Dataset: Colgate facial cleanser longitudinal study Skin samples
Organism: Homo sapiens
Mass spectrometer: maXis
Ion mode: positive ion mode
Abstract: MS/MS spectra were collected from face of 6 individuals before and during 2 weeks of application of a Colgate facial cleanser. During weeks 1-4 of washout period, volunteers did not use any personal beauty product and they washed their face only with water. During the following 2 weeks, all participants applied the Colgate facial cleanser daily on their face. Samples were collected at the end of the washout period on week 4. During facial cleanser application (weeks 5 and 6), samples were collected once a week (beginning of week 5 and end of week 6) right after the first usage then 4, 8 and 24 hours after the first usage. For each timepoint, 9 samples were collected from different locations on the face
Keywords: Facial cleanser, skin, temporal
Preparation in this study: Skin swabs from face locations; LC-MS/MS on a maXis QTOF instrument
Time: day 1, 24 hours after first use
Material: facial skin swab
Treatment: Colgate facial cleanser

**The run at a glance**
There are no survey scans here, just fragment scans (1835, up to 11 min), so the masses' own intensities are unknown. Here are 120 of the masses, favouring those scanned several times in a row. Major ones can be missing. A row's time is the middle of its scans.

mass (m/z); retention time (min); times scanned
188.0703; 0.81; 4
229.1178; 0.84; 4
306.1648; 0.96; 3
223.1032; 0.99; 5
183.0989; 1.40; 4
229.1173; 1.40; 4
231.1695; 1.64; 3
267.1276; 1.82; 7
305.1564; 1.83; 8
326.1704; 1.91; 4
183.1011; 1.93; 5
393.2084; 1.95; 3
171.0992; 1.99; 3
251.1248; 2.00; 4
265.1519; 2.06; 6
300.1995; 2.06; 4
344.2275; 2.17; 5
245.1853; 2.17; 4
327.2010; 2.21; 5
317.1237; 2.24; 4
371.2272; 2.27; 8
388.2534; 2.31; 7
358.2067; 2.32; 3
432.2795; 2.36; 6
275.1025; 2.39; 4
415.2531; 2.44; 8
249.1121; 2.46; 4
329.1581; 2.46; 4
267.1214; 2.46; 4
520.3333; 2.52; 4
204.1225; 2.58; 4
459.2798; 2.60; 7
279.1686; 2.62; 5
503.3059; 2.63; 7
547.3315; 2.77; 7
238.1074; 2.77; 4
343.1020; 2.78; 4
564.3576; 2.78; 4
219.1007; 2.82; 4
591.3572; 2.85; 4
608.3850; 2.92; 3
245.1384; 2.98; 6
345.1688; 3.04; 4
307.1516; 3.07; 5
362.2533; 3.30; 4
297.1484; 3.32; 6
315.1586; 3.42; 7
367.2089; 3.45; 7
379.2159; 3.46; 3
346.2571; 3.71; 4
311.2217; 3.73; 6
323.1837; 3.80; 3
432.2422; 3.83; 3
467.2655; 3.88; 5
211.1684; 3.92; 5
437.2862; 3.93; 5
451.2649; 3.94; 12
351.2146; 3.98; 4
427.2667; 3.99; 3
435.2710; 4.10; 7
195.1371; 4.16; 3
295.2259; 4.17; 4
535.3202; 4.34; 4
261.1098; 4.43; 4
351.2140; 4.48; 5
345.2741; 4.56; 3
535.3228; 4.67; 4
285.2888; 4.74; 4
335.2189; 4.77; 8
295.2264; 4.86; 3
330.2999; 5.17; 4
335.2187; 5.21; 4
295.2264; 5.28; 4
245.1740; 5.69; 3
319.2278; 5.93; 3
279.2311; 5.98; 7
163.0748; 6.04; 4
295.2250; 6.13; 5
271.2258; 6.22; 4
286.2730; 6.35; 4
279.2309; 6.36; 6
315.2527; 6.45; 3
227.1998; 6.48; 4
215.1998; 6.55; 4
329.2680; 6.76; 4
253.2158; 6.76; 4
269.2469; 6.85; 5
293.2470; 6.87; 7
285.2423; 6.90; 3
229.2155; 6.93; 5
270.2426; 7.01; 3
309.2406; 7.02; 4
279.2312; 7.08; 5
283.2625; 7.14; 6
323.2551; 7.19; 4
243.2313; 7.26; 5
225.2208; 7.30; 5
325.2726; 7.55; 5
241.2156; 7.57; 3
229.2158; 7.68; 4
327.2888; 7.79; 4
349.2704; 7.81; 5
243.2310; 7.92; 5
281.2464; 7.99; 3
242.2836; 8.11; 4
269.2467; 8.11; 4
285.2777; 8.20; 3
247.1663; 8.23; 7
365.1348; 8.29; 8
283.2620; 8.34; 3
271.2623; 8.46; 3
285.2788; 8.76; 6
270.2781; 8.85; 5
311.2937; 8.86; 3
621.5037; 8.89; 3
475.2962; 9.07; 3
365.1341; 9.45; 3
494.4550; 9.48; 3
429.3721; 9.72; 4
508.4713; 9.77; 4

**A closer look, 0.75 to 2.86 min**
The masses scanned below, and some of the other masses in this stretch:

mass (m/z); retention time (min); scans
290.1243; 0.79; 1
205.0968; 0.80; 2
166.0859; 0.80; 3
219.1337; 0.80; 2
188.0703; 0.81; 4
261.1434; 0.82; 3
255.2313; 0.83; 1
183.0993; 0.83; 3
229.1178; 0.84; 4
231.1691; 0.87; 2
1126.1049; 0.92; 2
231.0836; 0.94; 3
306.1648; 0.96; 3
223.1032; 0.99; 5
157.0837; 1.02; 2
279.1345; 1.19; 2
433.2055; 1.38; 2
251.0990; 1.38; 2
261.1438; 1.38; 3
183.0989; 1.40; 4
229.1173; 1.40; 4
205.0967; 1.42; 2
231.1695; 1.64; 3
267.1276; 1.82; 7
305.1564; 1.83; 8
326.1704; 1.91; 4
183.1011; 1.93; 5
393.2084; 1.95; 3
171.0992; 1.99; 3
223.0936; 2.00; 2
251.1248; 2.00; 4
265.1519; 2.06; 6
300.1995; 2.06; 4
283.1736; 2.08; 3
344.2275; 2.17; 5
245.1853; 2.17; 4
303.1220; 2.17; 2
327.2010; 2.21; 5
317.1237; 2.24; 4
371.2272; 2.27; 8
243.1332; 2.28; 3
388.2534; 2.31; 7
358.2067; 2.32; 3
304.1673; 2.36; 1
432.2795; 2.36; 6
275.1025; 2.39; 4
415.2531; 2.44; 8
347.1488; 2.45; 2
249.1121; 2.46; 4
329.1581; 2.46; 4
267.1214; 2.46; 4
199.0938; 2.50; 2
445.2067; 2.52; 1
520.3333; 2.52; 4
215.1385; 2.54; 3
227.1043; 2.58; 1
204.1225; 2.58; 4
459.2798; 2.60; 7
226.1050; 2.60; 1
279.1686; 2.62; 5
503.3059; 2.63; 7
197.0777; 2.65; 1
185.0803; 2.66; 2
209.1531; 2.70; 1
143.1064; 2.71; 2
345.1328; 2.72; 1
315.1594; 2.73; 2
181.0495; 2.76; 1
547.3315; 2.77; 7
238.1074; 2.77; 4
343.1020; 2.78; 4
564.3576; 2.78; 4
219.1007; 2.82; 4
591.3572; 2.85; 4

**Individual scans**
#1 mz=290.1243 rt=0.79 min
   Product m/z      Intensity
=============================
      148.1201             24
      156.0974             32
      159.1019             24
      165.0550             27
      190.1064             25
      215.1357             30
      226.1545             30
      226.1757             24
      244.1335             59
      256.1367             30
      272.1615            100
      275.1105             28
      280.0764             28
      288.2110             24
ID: Losses from the precursor: H2S to 256.1367.

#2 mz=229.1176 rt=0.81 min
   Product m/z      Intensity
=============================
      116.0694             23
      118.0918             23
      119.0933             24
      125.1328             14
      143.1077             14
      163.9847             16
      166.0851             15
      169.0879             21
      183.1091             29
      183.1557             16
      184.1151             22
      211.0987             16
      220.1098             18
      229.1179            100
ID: Ion formula probably C10H17N2O4+. A better scan would help confirm this.

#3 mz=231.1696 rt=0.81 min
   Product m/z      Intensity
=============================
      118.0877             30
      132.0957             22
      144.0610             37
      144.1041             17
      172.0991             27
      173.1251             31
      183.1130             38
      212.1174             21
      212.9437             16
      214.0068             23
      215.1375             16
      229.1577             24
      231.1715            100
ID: Ion formula probably C11H23N2O3+. A better scan would help confirm this.

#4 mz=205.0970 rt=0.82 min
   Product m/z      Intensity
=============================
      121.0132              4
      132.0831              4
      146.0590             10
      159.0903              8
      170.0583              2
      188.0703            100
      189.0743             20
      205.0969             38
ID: [M+H]+ of C11H12N2O2, probably Tryptophan, NC(Cc1c[nH]c2ccccc12)C(=O)O. Confidence 0.81. Class: Indoles and derivatives.
Annotated peaks:
146.0590 = C9H8NO+ (C2H5NO lost)
159.0903 = C10H11N2+ tryptophan immonium
188.0703 = C11H10NO2+ (NH3 lost)
205.0969 = C11H13N2O2+ (precursor)
Candidates for C11H12N2O2 [M+H]+, with the chance of each:
Tryptophan, NC(Cc1c[nH]c2ccccc12)C(=O)O, p=0.81
none of these, p=0.19

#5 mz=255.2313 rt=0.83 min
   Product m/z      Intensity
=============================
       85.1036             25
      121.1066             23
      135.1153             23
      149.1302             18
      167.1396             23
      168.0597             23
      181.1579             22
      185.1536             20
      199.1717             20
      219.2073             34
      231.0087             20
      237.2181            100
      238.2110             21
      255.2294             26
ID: Composition C16H31O2+; not identified further.

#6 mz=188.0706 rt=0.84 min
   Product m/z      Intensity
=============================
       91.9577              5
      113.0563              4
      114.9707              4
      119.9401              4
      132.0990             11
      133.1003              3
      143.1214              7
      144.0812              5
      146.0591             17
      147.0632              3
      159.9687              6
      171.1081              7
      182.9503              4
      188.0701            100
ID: Comes out with scan 4, and the two masses fit one molecule, C11H12N2O2, as [M+H]+ there and [M+H-NH3]+ here. That would make the ion C11H10NO2+.

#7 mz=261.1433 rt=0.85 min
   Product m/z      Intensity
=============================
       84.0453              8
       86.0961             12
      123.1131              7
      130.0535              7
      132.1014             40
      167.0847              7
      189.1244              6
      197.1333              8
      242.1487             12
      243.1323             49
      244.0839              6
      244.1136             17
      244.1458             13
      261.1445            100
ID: Ion C11H21N2O5+, likely [M+H]+ of C11H20N2O5; structure open. Confidence 0.89. Class: Carboxylic acids and derivatives.
Annotated peaks:
84.0453 = C4H6NO+
86.0961 = C5H12N+
132.1014 = C6H14NO2+
189.1244 = C8H17N2O3+ (C3H4O2 lost)
243.1323 = C11H19N2O4+ (H2O lost)
261.1445 = C11H21N2O5+ (precursor)
Candidates for C11H20N2O5 [M+H]+, with the chance of each:
gamma-Glutamylleucine, CC(C)CC(NC(=O)CCC(N)C(=O)O)C(=O)O, p=0.18
6-[[(4S)-4-amino-4-carboxybutanoyl]amino]hexanoic acid, NC(CCC(=O)NCCCCCC(=O)O)C(=O)O, p=0.07
gamma-Glu-Ile, CCC(C)C(NC(=O)CCC(N)C(=O)O)C(=O)O, p=0.06
2-[[(4S)-4-amino-4-carboxybutanoyl]amino]hexanoic acid, CCCCC(NC(=O)CCC(N)C(=O)O)C(=O)O, p=0.03
none of these, p=0.66

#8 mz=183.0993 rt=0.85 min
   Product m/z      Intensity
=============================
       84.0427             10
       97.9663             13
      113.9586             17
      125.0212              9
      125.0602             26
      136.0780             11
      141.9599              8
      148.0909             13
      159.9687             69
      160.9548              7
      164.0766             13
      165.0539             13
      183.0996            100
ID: Likely inorganic or metal-containing ion. A better scan would help confirm this. Confidence 0.77.

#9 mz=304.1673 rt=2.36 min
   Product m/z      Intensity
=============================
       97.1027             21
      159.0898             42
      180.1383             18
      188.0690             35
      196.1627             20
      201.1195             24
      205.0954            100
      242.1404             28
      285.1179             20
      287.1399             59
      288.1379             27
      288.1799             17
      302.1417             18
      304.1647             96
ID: [M+H]+ of C16H21N3O3; a weak lead is Val-trp, CC(C)C(N)C(=O)NC(Cc1c[nH]c2ccccc12)C(=O)O or something close to it. A better scan would help confirm this. Confidence 0.69.
Annotated peaks:
180.1383 = C11H18NO+
188.0690 = C11H10NO2+
205.0954 = C11H13N2O2+ (C5H9NO lost)
287.1399 = C16H19N2O3+ (NH3 lost)
304.1647 = C16H22N3O3+ (precursor)
Candidates for C16H21N3O3 [M+H]+, with the chance of each:
Val-trp, CC(C)C(N)C(=O)NC(Cc1c[nH]c2ccccc12)C(=O)O, p=0.17
2-(2-aminopentanoylamino)-3-(1H-indol-3-yl)propanoic acid, CCCC(N)C(=O)NC(Cc1c[nH]c2ccccc12)C(=O)O, p=0.14
none of these, p=0.69

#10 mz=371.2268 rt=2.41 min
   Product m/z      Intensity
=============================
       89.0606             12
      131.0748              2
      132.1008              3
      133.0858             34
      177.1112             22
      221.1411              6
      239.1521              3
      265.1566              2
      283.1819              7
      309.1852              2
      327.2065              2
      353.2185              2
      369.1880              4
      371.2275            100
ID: Composition C16H35O9+; not identified further. A better scan would help confirm this. Confidence 0.94.
Annotated peaks:
89.0606 = C4H9O2+
133.0858 = C6H13O3+
177.1112 = C8H17O4+
353.2185 = C16H33O8+ (H2O lost)
371.2275 = C16H35O9+ (precursor)

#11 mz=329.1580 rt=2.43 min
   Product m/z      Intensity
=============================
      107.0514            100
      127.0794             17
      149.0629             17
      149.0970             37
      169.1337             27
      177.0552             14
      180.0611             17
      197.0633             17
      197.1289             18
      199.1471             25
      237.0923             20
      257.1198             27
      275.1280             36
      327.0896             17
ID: Ion formula probably C16H25O7+. A better scan would help confirm this. Much of the strong signal is not assigned to this ion.

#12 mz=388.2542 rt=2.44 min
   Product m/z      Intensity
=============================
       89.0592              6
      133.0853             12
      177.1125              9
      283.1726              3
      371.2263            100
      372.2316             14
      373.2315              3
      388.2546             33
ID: [M+NH4]+ of C16H34O9, probably Octaethylene glycol, OCCOCCOCCOCCOCCOCCOCCOCCO. Confidence 0.89. Class: Organooxygen compounds.
Annotated peaks:
89.0592 = C4H9O2+ (piece *CCOCCO)
133.0853 = C6H13O3+ (piece *CCOCCOCCO)
177.1125 = C8H17O4+ (piece *CCOCCOCCOCCO)
371.2263 = C16H35O9+ (NH3 lost)
388.2546 = C16H38NO9+ (precursor)
Candidates for C16H34O9 [M+NH4]+, with the chance of each:
Octaethylene glycol, OCCOCCOCCOCCOCCOCCOCCOCCO, p=0.89
none of these, p=0.11

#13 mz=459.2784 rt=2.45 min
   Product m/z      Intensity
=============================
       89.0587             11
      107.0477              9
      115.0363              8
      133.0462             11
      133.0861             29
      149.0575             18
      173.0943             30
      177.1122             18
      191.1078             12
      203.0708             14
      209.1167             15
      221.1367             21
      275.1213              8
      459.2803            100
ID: Ion formula probably C20H43O11+.

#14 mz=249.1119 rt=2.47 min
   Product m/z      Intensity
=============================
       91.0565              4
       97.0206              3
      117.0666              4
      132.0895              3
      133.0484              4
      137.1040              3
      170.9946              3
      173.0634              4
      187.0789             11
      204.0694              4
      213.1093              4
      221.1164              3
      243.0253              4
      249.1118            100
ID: Ion formula probably C14H17O4+.

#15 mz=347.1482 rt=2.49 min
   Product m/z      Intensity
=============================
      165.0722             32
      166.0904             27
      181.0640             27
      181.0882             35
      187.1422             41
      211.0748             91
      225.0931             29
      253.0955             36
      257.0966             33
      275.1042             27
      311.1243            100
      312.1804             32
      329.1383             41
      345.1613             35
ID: Ion C19H23O6+, likely [M+H]+ of C19H22O6; structure open.

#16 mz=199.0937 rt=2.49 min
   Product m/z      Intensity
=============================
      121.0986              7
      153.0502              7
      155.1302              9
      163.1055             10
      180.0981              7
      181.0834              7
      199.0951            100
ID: Composition C8H16NaO4+; not identified further. Another ion of the same compound would help confirm this.

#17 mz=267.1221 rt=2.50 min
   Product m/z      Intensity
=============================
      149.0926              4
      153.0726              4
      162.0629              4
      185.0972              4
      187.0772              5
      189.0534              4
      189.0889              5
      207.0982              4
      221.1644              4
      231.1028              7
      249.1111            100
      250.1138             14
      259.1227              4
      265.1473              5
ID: Ion C14H19O5+, likely [M+H]+ of C14H18O5; structure open. A better scan would help confirm this. Confidence 0.77.
Annotated peaks:
189.0534 = C11H9O3+
231.1028 = C14H15O3+ (2 H2O lost)
249.1111 = C14H17O4+ (H2O lost)

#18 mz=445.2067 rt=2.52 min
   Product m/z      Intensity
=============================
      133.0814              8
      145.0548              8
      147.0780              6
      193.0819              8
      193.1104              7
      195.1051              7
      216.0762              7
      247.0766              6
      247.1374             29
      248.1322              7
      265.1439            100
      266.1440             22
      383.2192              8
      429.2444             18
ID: Ion C21H33O10+, likely [M+H]+ of C21H32O10; structure open. Confidence 0.72.
Annotated peaks:
265.1439 = C15H21O4+
Candidates for C21H32O10 [M+H]+, with the chance of each:
dihydrophaseic acid 4-O-glucoside, CC(C=CC1(O)C2(C)COC1(C)CC(OC1OC(CO)C(O)C(O)C1O)C2)=CC(=O)O, p=0.18
none of these, p=0.82

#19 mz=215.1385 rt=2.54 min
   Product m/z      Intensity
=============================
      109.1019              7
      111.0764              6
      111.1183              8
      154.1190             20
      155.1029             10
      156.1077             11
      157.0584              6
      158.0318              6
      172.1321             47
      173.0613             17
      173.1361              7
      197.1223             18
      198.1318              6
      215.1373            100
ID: Composition C10H19N2O3+; not identified further. A better scan would help confirm this.

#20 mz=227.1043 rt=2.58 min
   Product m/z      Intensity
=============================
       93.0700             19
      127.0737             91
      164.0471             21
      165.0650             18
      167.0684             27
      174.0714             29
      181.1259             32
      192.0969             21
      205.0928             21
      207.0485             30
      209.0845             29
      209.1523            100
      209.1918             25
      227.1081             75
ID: Fragments with one fitting formula: 93.0700 C7H9+.

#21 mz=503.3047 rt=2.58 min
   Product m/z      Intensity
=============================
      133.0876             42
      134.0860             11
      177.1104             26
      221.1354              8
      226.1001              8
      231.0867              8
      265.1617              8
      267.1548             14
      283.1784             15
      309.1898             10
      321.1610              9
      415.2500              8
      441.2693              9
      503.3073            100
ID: Composition C22H47O12+; not identified further.

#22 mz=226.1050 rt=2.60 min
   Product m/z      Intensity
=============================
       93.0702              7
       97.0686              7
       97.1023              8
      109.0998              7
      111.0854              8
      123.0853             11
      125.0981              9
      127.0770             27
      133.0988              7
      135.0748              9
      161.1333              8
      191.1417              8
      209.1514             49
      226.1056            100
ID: Composition C9H17NNaO4+; not identified further. Another ion of the same compound would help confirm this.

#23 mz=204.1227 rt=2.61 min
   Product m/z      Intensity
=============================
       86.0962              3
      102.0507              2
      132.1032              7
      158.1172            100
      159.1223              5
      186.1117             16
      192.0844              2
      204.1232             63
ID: Composition C9H18NO4+; not identified further. Confidence 0.98. Class: Carboxylic acids and derivatives. A better scan would help confirm this.
Annotated peaks:
158.1172 = C8H16NO2+ (CH2O2 lost)
186.1117 = C9H16NO3+ (H2O lost)
204.1232 = C9H18NO4+ (precursor)

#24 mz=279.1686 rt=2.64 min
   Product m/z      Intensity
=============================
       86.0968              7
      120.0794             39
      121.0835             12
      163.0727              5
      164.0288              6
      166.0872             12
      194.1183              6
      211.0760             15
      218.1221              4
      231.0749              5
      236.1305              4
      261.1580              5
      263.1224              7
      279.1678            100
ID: Ion C15H23N2O3+, likely [M+H]+ of C15H22N2O3; structure open.

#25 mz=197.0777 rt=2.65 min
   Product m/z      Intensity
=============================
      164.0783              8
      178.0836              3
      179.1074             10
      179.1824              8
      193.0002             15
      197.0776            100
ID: Ion formula probably C8H14NaO4+. A better scan would help confirm this.

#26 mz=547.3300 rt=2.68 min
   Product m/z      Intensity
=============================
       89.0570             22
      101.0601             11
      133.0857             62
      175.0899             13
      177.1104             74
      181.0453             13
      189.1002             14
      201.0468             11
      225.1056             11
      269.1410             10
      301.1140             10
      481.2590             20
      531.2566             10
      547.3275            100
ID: Composition C24H51O13+; not identified further. A better scan would help confirm this.

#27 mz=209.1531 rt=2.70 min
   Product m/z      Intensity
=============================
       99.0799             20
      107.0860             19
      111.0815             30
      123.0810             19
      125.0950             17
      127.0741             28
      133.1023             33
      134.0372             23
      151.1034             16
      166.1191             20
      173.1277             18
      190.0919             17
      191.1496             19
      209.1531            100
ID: Ion C13H21O2+, likely [M+H]+ of C13H20O2; structure open. Confidence 0.83.
Annotated peaks:
99.0799 = C6H11O+
107.0860 = C8H11+
111.0815 = C7H11O+ (C6H10O lost)
123.0810 = C8H11O+ (C5H10O lost)
125.0950 = C8H13O+ (C5H8O lost)
127.0741 = C7H11O2+ (C6H10 lost)
133.1023 = C10H13+ (C3H8O2 lost)
209.1531 = C13H21O2+ (precursor)
Candidates for C13H20O2 [M+H]+, with the chance of each:
CC(=O)C=CC12OC1(C)CCCC2(C)C, p=0.38
CC1CC=C2C(C)(C)CC(=O)CC2(C)O1, p=0.09
2,5-dimethyl-6-[(2E)-3-methylpenta-2,4-dienyl]oxan-3-one, C=CC(C)=CCC1OC(C)C(=O)CC1C, p=0.04
none of these, p=0.49

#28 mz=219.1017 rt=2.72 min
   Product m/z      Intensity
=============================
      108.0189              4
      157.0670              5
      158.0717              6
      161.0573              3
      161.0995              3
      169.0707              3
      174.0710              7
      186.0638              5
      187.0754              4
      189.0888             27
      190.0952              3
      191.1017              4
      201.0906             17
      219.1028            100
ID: Composition C13H15O3+; not identified further. A better scan would help confirm this.

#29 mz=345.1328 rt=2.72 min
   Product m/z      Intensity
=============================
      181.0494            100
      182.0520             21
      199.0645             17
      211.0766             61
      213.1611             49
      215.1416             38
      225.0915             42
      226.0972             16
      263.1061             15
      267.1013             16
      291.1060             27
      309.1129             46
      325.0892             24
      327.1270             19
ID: Ion C19H21O6+, likely [M+H]+ of C19H20O6; structure open. Confidence 0.80.
Annotated peaks:
181.0494 = C9H9O4+
211.0766 = C14H11O2+
215.1416 = C15H19O+
225.0915 = C15H13O2+
263.1061 = C18H15O2+
267.1013 = C17H15O3+ (C2H6O3 lost)
309.1129 = C19H17O4+ (2 H2O lost)

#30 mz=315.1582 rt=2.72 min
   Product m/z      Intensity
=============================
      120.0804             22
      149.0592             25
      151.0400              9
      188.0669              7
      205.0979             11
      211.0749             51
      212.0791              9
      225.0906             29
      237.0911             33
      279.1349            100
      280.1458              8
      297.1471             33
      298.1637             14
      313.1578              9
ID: Losses from the precursor: H2O to 297.1471. Fragments with one fitting formula: 120.0804 C8H10N+. Possible markers: 120.0804 (phenylalanine immonium).

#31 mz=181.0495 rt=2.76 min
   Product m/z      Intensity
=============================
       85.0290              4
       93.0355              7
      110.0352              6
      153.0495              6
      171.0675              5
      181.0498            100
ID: Composition C9H9O4+; not identified further.

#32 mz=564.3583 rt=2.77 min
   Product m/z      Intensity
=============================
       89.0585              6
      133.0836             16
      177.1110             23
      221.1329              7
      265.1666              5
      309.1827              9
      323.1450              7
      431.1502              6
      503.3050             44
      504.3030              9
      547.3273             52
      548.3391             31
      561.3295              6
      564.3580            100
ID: [M+NH4]+ of C24H50O13, probably dodecaethylene glycol, OCCOCCOCCOCCOCCOCCOCCOCCOCCOCCOCCOCCO. Confidence 0.83.
Annotated peaks:
89.0585 = C4H9O2+ (piece *CCOCCO)
177.1110 = C8H17O4+ (piece *CCOCCOCCOCCO)
221.1329 = C17H17+
309.1827 = C21H25O2+
503.3050 = C22H47O12+ (piece *OCCOCCOCCOCCOCCOCCOCCOCCOCCOCCOCCO)
504.3030 = C21H46NO12+ (C3H8O lost)
547.3273 = C24H51O13+ (NH3 lost)
564.3580 = C24H54NO13+ (precursor)
Candidates for C24H50O13 [M+NH4]+, with the chance of each:
dodecaethylene glycol, OCCOCCOCCOCCOCCOCCOCCOCCOCCOCCOCCOCCO, p=0.83
none of these, p=0.17

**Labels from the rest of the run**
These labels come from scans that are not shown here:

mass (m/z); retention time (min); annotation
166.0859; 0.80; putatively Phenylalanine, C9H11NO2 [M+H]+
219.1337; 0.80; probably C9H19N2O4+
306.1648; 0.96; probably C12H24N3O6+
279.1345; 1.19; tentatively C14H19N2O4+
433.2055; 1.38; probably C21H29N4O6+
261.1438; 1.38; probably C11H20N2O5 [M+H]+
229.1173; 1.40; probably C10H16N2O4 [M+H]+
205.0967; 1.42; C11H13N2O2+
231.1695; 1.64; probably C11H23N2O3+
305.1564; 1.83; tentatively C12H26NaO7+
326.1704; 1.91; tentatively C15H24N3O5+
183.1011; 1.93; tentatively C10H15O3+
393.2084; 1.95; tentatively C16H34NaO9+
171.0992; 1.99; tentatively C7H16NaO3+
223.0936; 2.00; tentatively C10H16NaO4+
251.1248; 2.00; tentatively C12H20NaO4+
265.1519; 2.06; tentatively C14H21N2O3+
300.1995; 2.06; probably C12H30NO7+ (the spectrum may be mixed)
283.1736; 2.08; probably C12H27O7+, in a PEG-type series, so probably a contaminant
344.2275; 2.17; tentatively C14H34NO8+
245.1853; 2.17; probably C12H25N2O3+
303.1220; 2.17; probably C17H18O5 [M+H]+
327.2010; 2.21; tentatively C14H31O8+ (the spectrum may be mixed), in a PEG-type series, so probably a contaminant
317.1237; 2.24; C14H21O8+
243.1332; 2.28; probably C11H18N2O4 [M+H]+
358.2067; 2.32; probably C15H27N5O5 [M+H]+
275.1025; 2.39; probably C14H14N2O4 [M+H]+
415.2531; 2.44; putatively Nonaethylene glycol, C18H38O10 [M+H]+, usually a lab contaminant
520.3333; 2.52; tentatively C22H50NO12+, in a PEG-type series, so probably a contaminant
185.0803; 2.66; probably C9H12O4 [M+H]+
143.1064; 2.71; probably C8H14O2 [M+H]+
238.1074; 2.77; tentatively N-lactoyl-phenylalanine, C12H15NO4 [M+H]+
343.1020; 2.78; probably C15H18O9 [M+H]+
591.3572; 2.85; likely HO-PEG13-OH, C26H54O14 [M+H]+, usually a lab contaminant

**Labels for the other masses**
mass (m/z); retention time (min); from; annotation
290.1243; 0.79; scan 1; unknown
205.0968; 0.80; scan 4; likely Tryptophan, C11H12N2O2 [M+H]+
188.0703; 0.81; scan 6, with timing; probably [M+H-NH3]+ of the molecule that gives 205.0968 (likely Tryptophan)
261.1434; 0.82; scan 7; probably C11H20N2O5 [M+H]+
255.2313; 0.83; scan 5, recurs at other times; probably C16H31O2+ (perhaps background, or a peak's tail)
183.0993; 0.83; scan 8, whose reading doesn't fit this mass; unknown
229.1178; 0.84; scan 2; tentatively C10H17N2O4+
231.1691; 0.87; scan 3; tentatively C11H23N2O3+
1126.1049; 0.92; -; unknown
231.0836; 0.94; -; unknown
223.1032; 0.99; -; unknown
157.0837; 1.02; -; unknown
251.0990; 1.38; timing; probably [M+Na]+ of the molecule that gives 229.1173 (C10H16N2O4)
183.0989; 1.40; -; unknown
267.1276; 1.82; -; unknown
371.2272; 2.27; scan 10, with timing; probably [M+H]+ of the molecule that gives 388.2534 (likely Octaethylene glycol), usually a lab contaminant
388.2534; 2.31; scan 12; likely Octaethylene glycol, C16H34O9 [M+NH4]+, usually a lab contaminant
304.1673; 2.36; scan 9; tentatively Val-trp or an isomer, C16H21N3O3 [M+H]+
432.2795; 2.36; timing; probably [M+NH4]+ of the molecule that gives 415.2531 (putatively Nonaethylene glycol), usually a lab contaminant
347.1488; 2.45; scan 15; probably C19H22O6 [M+H]+
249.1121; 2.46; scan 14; tentatively C14H17O4+
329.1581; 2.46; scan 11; tentatively C16H25O7+ (the spectrum may be mixed)
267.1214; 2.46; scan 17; probably C14H18O5 [M+H]+
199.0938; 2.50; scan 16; probably C8H16NaO4+
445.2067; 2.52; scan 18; probably C21H32O10 [M+H]+
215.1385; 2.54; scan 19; probably C10H19N2O3+
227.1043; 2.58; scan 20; unknown
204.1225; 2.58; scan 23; probably C9H18NO4+
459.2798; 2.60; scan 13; tentatively C20H43O11+, in a PEG-type series, so probably a contaminant
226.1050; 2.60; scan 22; probably C9H17NNaO4+
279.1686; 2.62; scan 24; probably C15H22N2O3 [M+H]+
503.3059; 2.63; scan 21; probably C22H47O12+, in a PEG-type series, so probably a contaminant
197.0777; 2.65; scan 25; tentatively C8H14NaO4+
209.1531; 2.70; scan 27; probably C13H20O2 [M+H]+
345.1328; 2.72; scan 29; probably C19H20O6 [M+H]+
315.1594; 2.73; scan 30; unknown
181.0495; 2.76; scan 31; probably C9H9O4+
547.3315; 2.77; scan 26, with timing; probably [M+H]+ of the molecule that gives 564.3576 (likely dodecaethylene glycol), usually a lab contaminant
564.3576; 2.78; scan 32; likely dodecaethylene glycol, C24H50O13 [M+NH4]+, usually a lab contaminant
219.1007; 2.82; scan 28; probably C13H15O3+

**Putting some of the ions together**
- At 0.80 min, 2 masses probably come from one molecule, likely Tryptophan (C11H12N2O2): 205.0968 [M+H]+ and 188.0703 [M+H-NH3]+.
- At 1.40 min, 2 masses probably come from one molecule, C10H16N2O4: 229.1173 [M+H]+ and 251.0990 [M+Na]+.
- At 2.31 min, 2 masses probably come from one molecule, likely Octaethylene glycol (C16H34O9), usually a lab contaminant: 388.2534 [M+NH4]+ and 371.2272 [M+H]+.
- At 2.44 min, 2 masses probably come from one molecule, putatively Nonaethylene glycol (C18H38O10), usually a lab contaminant: 415.2531 [M+H]+ and 432.2795 [M+NH4]+.
- At 2.78 min, 2 masses probably come from one molecule, likely dodecaethylene glycol (C24H50O13), usually a lab contaminant: 564.3576 [M+NH4]+ and 547.3315 [M+H]+.